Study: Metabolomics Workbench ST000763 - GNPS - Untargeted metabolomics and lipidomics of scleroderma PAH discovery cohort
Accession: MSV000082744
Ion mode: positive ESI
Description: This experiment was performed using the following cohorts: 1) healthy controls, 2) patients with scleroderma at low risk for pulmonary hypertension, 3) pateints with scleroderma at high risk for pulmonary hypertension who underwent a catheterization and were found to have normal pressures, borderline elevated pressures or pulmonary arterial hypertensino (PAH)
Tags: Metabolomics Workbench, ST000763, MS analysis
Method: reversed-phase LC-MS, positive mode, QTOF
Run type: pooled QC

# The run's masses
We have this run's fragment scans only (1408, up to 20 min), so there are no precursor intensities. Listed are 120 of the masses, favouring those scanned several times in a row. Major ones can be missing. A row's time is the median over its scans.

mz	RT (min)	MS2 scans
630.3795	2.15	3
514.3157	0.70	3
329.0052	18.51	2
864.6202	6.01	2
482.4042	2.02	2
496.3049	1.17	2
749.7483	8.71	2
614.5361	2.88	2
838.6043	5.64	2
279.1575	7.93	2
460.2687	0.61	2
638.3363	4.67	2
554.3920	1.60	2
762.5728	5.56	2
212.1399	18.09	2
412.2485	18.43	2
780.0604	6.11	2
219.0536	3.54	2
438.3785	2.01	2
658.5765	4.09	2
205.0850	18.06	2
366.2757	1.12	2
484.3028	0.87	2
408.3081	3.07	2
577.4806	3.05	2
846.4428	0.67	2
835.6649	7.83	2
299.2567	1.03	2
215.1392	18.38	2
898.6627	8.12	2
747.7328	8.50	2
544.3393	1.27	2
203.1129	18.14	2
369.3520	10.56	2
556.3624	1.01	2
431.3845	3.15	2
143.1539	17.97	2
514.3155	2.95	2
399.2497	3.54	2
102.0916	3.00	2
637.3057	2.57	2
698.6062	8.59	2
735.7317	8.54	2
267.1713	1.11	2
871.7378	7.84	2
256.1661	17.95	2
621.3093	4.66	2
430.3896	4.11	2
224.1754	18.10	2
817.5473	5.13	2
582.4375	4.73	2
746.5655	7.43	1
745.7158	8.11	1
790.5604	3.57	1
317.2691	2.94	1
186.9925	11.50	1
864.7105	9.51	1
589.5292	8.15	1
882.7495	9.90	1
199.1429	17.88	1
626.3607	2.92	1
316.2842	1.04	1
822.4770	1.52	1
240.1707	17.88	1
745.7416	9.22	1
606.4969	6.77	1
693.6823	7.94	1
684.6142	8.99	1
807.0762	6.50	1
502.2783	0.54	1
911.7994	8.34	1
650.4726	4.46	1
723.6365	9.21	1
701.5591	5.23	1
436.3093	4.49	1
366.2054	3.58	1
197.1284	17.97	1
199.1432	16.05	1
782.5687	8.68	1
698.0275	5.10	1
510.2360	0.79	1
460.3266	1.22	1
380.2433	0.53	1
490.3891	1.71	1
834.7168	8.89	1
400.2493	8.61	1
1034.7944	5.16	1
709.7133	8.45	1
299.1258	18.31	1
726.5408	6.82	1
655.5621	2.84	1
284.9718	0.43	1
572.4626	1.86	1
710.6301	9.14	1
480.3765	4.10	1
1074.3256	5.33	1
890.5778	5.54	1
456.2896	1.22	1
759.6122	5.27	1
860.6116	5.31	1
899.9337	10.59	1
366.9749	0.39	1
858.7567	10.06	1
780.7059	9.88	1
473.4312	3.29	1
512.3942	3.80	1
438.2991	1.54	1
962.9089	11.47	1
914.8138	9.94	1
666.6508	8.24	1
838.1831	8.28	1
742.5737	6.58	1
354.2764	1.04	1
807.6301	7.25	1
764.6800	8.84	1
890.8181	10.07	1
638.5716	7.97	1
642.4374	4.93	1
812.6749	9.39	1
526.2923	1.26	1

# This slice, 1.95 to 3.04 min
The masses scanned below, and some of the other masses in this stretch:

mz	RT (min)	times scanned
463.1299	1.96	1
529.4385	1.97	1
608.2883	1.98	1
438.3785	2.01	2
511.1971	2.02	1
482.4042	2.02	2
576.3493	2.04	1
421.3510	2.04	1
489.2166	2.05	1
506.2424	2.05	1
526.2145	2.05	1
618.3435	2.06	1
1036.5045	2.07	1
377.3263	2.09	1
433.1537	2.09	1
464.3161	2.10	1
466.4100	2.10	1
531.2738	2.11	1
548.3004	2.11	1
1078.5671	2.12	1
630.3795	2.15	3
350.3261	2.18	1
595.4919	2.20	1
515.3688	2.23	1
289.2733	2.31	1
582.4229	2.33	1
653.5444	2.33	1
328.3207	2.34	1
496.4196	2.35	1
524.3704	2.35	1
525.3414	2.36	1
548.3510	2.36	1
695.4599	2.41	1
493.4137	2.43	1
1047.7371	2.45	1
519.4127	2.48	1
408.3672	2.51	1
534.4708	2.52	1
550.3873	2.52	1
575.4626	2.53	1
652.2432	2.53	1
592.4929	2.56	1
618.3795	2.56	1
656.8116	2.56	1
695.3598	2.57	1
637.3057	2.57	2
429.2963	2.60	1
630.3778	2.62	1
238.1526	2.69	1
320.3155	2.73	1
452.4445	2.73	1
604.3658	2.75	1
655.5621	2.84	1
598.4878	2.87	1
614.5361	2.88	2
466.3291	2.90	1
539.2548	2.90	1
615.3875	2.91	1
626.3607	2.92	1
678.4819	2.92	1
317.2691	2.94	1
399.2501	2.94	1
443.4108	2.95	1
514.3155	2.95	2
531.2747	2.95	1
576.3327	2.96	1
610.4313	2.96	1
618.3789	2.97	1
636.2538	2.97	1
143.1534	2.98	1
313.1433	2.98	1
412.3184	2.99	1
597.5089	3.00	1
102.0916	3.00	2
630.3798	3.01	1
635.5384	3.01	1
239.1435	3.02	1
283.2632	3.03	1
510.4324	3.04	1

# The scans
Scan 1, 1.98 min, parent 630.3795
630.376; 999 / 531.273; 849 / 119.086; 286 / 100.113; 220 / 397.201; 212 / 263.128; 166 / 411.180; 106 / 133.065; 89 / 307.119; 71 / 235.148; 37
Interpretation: By mass alone: 119.086 C9H11+. Formula candidates: C39H52NO6+, score 0.12. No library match.

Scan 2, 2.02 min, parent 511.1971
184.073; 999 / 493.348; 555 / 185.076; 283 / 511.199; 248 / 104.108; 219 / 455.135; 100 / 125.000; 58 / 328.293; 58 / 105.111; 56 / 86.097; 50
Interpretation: Precursor loses C4H8 to 455.135. By mass alone: 104.108 C5H14NO+, 86.097 C5H12N+. Commonly read as 104.108 (choline), though other structures fit. Formula: undetermined. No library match.

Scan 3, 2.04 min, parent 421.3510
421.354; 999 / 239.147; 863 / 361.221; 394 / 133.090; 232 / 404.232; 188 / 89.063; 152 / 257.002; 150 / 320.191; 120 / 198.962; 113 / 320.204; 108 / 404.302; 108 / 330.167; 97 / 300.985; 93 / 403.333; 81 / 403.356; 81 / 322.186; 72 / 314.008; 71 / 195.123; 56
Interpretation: Tentative composition C23H49O6+. A better scan would help confirm this.

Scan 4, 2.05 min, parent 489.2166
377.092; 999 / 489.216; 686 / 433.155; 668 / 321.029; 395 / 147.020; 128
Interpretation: Tentative composition C23H39O7P2+. Another ion of the same compound would help confirm this. Estimated probability 0.80.
Annotated peaks:
- 147.020 = C5H8O3P+
- 321.029 = C11H15O7P2+
- 377.092 = C15H23O7P2+
- 433.155 = C19H31O7P2+ loss of C4H8
- 489.216 = C23H39O7P2+ (precursor)

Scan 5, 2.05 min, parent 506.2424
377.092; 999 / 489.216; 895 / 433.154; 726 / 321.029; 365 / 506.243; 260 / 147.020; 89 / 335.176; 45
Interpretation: Ion C23H42NO7P2+, likely [M+NH4]+ of C23H38O7P2; structure open. Estimated probability 0.81.
Chance of each structure for C23H38O7P2 [M+NH4]+:
- CC(C)(C)c1cc(C(C)(C)C)c(OP2OCC3(CO2)COP(=O)(O)OC3)c(C(C)(C)C)c1 (in silico) (0.18)
- none of these (0.82)
Annotated peaks:
- 147.020 = C5H8O3P+
- 321.029 = C11H15O7P2+
- 377.092 = C15H23O7P2+
- 433.154 = C19H31O7P2+ loss of C4H11N
- 489.216 = C23H39O7P2+ loss of NH3
- 506.243 = C23H42NO7P2+ (precursor)

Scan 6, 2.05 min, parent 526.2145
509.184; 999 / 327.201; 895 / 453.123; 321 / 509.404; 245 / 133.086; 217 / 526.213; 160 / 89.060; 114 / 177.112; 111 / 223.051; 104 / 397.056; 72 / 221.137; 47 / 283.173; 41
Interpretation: By mass alone: 89.060 C4H9O2+. Formula: undetermined. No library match.

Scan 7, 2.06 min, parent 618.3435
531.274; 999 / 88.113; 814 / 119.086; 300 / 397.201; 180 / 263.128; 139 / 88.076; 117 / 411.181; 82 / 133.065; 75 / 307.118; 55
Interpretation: By mass alone: 119.086 C9H11+, 88.076 C4H10NO+. Formula: undetermined. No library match.

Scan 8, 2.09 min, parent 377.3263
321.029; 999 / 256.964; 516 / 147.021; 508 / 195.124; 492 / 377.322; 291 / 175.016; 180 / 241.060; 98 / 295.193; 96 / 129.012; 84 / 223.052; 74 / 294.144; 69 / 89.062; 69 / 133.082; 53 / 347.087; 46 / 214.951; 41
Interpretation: Tentative composition C21H45O5+.

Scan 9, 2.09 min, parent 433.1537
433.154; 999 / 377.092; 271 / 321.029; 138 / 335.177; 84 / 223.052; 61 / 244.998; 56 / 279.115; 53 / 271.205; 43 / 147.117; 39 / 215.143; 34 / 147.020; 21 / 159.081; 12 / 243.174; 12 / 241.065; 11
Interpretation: Precursor loses C4H8 to 377.092, H3PO4 to 335.177. By mass alone: 147.117 C11H15+. Formula candidates: C24H27NaO4P+, score 0.09. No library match.

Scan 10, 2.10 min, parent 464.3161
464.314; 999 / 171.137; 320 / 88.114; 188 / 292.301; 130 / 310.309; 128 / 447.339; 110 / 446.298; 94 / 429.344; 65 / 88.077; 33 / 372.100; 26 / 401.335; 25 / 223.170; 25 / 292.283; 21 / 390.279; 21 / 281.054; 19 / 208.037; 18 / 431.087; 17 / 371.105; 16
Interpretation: A weak lead: LPE O-18:2, C23H46NO6P, [M+H]+. Estimated probability 0.65.
Annotated peaks:
- 171.137 = C10H19O2+
- 208.037 = C6H11NO5P+
- 223.170 = C14H23O2+
- 292.301 = C20H38N+
- 310.309 = C20H40NO+
- 390.279 = C20H41NO4P+ loss of C3H6O2
- 464.314 = C23H47NO6P+ (precursor)

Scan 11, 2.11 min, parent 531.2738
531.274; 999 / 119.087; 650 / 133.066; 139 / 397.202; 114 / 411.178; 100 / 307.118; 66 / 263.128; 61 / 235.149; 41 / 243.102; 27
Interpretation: Tentative composition C33H39O6+. Another ion of the same compound would help confirm this. Estimated probability 0.88.
Annotated peaks:
- 119.087 = C9H11+
- 133.066 = C9H9O+
- 235.149 = C18H19+
- 243.102 = C15H15O3+
- 263.128 = C15H19O4+
- 307.118 = C16H19O6+
- 397.202 = C24H29O5+
- 411.178 = C24H27O6+
- 531.274 = C33H39O6+ (precursor)

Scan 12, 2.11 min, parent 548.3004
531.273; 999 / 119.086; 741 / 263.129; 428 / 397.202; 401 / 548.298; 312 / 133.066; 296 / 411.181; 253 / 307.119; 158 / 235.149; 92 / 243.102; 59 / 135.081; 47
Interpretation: Ion C33H42NO6+, likely [M+NH4]+ of C33H38O6; structure open. Estimated probability 0.89.
Annotated peaks:
- 119.086 = C9H11+
- 135.081 = C9H11O+
- 235.149 = C18H19+
- 243.102 = C15H15O3+
- 263.129 = C15H19O4+
- 307.119 = C16H19O6+
- 397.202 = C24H29O5+
- 411.181 = C24H27O6+
- 531.273 = C33H39O6+ loss of NH3
- 548.298 = C33H42NO6+ (precursor)

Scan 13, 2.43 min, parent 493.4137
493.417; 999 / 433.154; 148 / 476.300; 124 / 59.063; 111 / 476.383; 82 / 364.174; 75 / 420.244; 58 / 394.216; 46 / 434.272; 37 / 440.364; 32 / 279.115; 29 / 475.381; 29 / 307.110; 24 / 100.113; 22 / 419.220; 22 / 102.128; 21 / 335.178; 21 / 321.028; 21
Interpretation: By mass alone: 102.128 C6H16N+, 100.113 C6H14N+. Formula: undetermined. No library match.

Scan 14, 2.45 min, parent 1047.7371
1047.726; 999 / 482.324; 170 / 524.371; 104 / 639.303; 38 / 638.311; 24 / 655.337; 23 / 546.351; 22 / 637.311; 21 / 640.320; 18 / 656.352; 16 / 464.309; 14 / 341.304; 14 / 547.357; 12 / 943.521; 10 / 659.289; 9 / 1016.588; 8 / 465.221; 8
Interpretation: Composition C52H109N2O14P2+; not identified further. Estimated probability 0.90.
Annotated peaks:
- 341.304 = C21H41O3+
- 637.311 = C26H55O13P2+
- 639.303 = C24H53N2O13P2+
- 640.320 = C25H56NO13P2+
- 655.337 = C25H57N2O13P2+
- 656.352 = C26H60NO13P2+
- 1047.726 = C52H109N2O14P2+ (precursor)

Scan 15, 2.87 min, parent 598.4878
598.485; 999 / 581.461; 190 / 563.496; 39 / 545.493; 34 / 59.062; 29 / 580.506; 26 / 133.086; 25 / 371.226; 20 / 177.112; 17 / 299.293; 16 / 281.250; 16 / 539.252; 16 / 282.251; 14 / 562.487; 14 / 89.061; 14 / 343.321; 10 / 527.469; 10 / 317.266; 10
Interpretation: [M+NH4]+ of C31H64O9; a weak lead is CCCCCCCCCCCCCCCOCCOCCOCCOCCOCCOCCOCCOCCO or something close to it. Estimated probability 0.62.
Annotated peaks:
- 299.293 = C19H39O2+
- 317.266 = C18H37O4+
- 371.226 = C16H35O9+
- 581.461 = C31H65O9+ loss of NH3
- 598.485 = C31H68NO9+ (precursor)

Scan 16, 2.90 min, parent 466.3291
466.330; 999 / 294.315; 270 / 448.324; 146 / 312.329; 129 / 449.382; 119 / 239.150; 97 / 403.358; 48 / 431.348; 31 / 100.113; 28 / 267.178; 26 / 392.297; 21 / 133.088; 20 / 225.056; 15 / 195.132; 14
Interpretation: Composition C23H49NO6P+; not identified further. A better scan would help confirm this.

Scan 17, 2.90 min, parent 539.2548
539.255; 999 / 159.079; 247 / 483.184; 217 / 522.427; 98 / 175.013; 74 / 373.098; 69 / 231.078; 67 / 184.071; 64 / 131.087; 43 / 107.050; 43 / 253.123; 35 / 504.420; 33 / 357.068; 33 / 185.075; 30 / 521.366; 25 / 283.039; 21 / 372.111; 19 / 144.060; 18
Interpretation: By mass alone: 131.087 C10H11+, 107.050 C7H7O+. Formula: undetermined. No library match.

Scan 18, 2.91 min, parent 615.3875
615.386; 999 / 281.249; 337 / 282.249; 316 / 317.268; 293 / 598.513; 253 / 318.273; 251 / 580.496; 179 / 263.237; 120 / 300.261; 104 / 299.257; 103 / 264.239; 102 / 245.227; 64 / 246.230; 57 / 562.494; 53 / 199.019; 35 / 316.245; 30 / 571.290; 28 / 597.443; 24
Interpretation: Composition C34H56NaO8+; not identified further. Another ion of the same compound would help confirm this.

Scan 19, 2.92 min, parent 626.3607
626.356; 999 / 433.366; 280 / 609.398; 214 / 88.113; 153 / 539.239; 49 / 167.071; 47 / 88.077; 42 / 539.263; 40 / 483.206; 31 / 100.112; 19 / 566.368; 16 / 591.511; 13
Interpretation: By mass alone: 100.112 C6H14N+, 88.077 C4H10NO+. Formula: undetermined. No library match.

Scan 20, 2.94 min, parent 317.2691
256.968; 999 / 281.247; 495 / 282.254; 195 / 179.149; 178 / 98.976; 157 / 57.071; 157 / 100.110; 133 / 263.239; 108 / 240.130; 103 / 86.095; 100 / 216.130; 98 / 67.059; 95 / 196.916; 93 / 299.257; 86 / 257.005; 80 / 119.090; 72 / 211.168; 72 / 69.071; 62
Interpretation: Precursor loses 2 H2O to 281.247, 3 H2O to 263.239. By mass alone: 86.095 C5H12N+, 69.071 C5H9+. Formula: undetermined. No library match.

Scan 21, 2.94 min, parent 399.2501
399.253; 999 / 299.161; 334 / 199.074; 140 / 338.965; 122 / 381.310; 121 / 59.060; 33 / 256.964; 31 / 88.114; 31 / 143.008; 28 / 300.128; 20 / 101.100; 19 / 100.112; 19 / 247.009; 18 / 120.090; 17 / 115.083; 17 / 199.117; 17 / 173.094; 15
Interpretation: [M+H]+ of C18H39O7P; best candidate, uncertain: Tri(butoxyethyl)phosphate, CCCCOCCOP(=O)(OCCOCCCC)OCCOCCCC.

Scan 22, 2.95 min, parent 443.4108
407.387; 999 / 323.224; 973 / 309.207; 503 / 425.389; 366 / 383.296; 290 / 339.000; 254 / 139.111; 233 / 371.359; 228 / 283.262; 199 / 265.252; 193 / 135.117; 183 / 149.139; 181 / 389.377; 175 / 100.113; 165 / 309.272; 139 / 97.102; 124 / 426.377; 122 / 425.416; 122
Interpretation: Tentative composition C27H55O4+.

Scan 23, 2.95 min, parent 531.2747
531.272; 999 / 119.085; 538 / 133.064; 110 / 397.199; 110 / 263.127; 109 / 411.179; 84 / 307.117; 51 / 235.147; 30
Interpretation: By mass alone: 119.085 C9H11+. Formula candidates: C33H39O6+, score 0.40. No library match.

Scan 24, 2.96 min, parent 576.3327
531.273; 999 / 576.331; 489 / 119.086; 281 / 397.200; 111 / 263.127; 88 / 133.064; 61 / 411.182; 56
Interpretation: Precursor loses C2H7N to 531.273. By mass alone: 119.086 C9H11+. Formula candidates: C35H46NO6+, score 0.25. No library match.

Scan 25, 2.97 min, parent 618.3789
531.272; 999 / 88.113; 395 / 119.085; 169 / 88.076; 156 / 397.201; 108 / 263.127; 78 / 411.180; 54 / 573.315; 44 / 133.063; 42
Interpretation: By mass alone: 119.085 C9H11+, 88.113 C5H14N+, 88.076 C4H10NO+. Formula: undetermined. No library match.

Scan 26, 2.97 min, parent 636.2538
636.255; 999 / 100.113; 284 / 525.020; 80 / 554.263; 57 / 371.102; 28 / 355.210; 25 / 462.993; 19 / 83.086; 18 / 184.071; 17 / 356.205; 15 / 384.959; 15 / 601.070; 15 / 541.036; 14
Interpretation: By mass alone: 100.113 C6H14N+, 83.086 C6H11+. Formula: undetermined. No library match.

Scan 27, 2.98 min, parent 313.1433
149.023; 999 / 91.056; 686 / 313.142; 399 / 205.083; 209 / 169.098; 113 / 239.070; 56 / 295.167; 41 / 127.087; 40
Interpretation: Composition C19H21O4+; not identified further. A better scan would help confirm this.

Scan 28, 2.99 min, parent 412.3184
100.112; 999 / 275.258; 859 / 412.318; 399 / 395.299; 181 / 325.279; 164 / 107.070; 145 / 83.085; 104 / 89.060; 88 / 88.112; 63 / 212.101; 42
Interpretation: By mass alone: 107.070 C4H11O3+, 100.112 C6H14N+, 89.060 C4H9O2+, 88.112 C5H14N+, 83.085 C6H11+. Formula: undetermined. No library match.

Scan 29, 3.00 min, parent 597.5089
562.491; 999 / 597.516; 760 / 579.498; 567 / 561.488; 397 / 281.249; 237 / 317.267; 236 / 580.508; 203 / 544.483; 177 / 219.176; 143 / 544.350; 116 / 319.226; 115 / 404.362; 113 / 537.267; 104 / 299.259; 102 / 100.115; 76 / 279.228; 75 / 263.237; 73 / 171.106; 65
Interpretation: Tentative composition C36H69O6+. Estimated probability 0.64.
Annotated peaks:
- 219.176 = C15H23O+
- 263.237 = C18H31O+
- 281.249 = C18H33O2+
- 299.259 = C18H35O3+
- 317.267 = C18H37O4+
- 319.226 = C20H31O3+
- 404.362 = C27H48O2+•
- 544.483 = C36H64O3+•
- 561.488 = C36H65O4+ loss of 2 H2O
- 579.498 = C36H67O5+ loss of H2O

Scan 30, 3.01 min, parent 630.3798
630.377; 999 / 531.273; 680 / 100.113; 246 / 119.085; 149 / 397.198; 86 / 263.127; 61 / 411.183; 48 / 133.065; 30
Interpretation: By mass alone: 119.085 C9H11+, 100.113 C6H14N+. Formula candidates: C39H52NO6+, score 0.19. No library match.

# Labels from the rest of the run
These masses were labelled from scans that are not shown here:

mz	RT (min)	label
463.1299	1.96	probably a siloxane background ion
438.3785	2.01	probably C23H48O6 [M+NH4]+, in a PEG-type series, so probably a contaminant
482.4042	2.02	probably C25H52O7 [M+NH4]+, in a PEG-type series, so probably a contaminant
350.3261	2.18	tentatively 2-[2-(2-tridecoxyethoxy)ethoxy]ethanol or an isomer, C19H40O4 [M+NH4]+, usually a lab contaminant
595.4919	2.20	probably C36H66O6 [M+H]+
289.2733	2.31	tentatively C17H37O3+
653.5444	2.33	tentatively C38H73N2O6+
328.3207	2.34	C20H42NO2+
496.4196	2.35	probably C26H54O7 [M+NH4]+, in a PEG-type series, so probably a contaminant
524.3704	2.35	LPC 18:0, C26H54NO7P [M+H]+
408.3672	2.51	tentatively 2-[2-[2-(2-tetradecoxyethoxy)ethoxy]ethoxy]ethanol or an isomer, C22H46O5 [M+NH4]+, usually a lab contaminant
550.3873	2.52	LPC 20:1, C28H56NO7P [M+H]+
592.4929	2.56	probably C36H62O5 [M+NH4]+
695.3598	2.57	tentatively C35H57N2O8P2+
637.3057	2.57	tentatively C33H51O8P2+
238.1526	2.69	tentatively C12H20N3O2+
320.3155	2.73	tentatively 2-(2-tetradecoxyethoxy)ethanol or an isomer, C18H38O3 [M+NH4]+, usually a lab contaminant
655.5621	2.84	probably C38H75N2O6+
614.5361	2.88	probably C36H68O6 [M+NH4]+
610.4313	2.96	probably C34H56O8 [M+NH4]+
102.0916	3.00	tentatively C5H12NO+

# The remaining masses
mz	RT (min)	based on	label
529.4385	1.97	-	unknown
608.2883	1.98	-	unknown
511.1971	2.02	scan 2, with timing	probably [M+Na]+ of the molecule that gives 506.2424 (C23H38O7P2)
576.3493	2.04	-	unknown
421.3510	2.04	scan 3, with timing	probably [M+H]+ of the molecule that gives 438.3785 (C23H48O6), in a PEG-type series, so probably a contaminant
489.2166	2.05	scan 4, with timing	probably [M+H]+ of the molecule that gives 506.2424 (C23H38O7P2)
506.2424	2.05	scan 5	probably C23H38O7P2 [M+NH4]+
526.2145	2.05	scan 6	unknown
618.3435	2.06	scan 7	unknown
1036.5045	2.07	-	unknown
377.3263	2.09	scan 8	tentatively C21H45O5+
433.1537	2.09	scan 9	unknown
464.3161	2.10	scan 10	tentatively LPE O-18:2, C23H46NO6P [M+H]+
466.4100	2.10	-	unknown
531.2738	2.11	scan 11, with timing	probably [M+H]+ of the molecule that gives 548.3004 (C33H38O6)
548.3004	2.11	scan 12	probably C33H38O6 [M+NH4]+
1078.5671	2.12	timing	probably [2M+NH4]+ of the molecule that gives 548.3004 (C33H38O6)
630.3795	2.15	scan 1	unknown
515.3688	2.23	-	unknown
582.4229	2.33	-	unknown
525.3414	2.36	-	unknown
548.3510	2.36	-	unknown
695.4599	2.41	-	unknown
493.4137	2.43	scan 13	unknown
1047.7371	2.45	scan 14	C52H109N2O14P2+
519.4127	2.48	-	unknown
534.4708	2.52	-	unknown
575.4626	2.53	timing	probably [M+H]+ of the molecule that gives 592.4929 (C36H62O5)
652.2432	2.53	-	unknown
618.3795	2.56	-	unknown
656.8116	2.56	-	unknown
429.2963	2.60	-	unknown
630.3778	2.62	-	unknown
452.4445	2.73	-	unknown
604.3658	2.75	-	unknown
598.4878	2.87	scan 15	tentatively CCCCCCCCCCCCCCCOCCOCCOCCOCCOCCOCCOCCOCCO or an isomer, C31H64O9 [M+NH4]+, usually a lab contaminant
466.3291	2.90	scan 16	probably C23H49NO6P+
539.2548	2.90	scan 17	unknown
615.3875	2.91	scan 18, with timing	probably [M+Na]+ of the molecule that gives 610.4313 (C34H56O8)
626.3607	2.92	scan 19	unknown
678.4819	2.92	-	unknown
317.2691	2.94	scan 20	unknown
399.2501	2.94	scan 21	tentatively Tri(butoxyethyl)phosphate, C18H39O7P [M+H]+, usually a lab contaminant
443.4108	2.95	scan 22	tentatively C27H55O4+
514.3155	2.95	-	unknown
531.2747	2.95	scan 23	unknown
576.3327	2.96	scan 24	unknown
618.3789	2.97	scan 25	unknown
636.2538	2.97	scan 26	unknown
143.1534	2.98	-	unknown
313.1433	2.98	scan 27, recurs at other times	probably C19H21O4+ (perhaps background, or a peak's tail)
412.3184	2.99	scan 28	unknown
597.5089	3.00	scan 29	tentatively C36H69O6+
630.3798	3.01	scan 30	unknown
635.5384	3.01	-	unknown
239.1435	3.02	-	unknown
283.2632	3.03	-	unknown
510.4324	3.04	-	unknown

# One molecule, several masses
- At 2.01 min, 2 masses probably come from one molecule, C23H48O6, in a PEG-type series, so probably a contaminant: 438.3785 [M+NH4]+ and 421.3510 [M+H]+.
- At 2.05 min, 3 masses probably come from one molecule, C23H38O7P2: 506.2424 [M+NH4]+, 489.2166 [M+H]+ and 511.1971 [M+Na]+.
- At 2.11 min, 3 masses probably come from one molecule, C33H38O6: 548.3004 [M+NH4]+, 531.2738 [M+H]+ and 1078.5671 [2M+NH4]+.
- At 2.56 min, 2 masses probably come from one molecule, C36H62O5: 592.4929 [M+NH4]+ and 575.4626 [M+H]+.
- At 2.96 min, 2 masses probably come from one molecule, C34H56O8: 610.4313 [M+NH4]+ and 615.3875 [M+Na]+.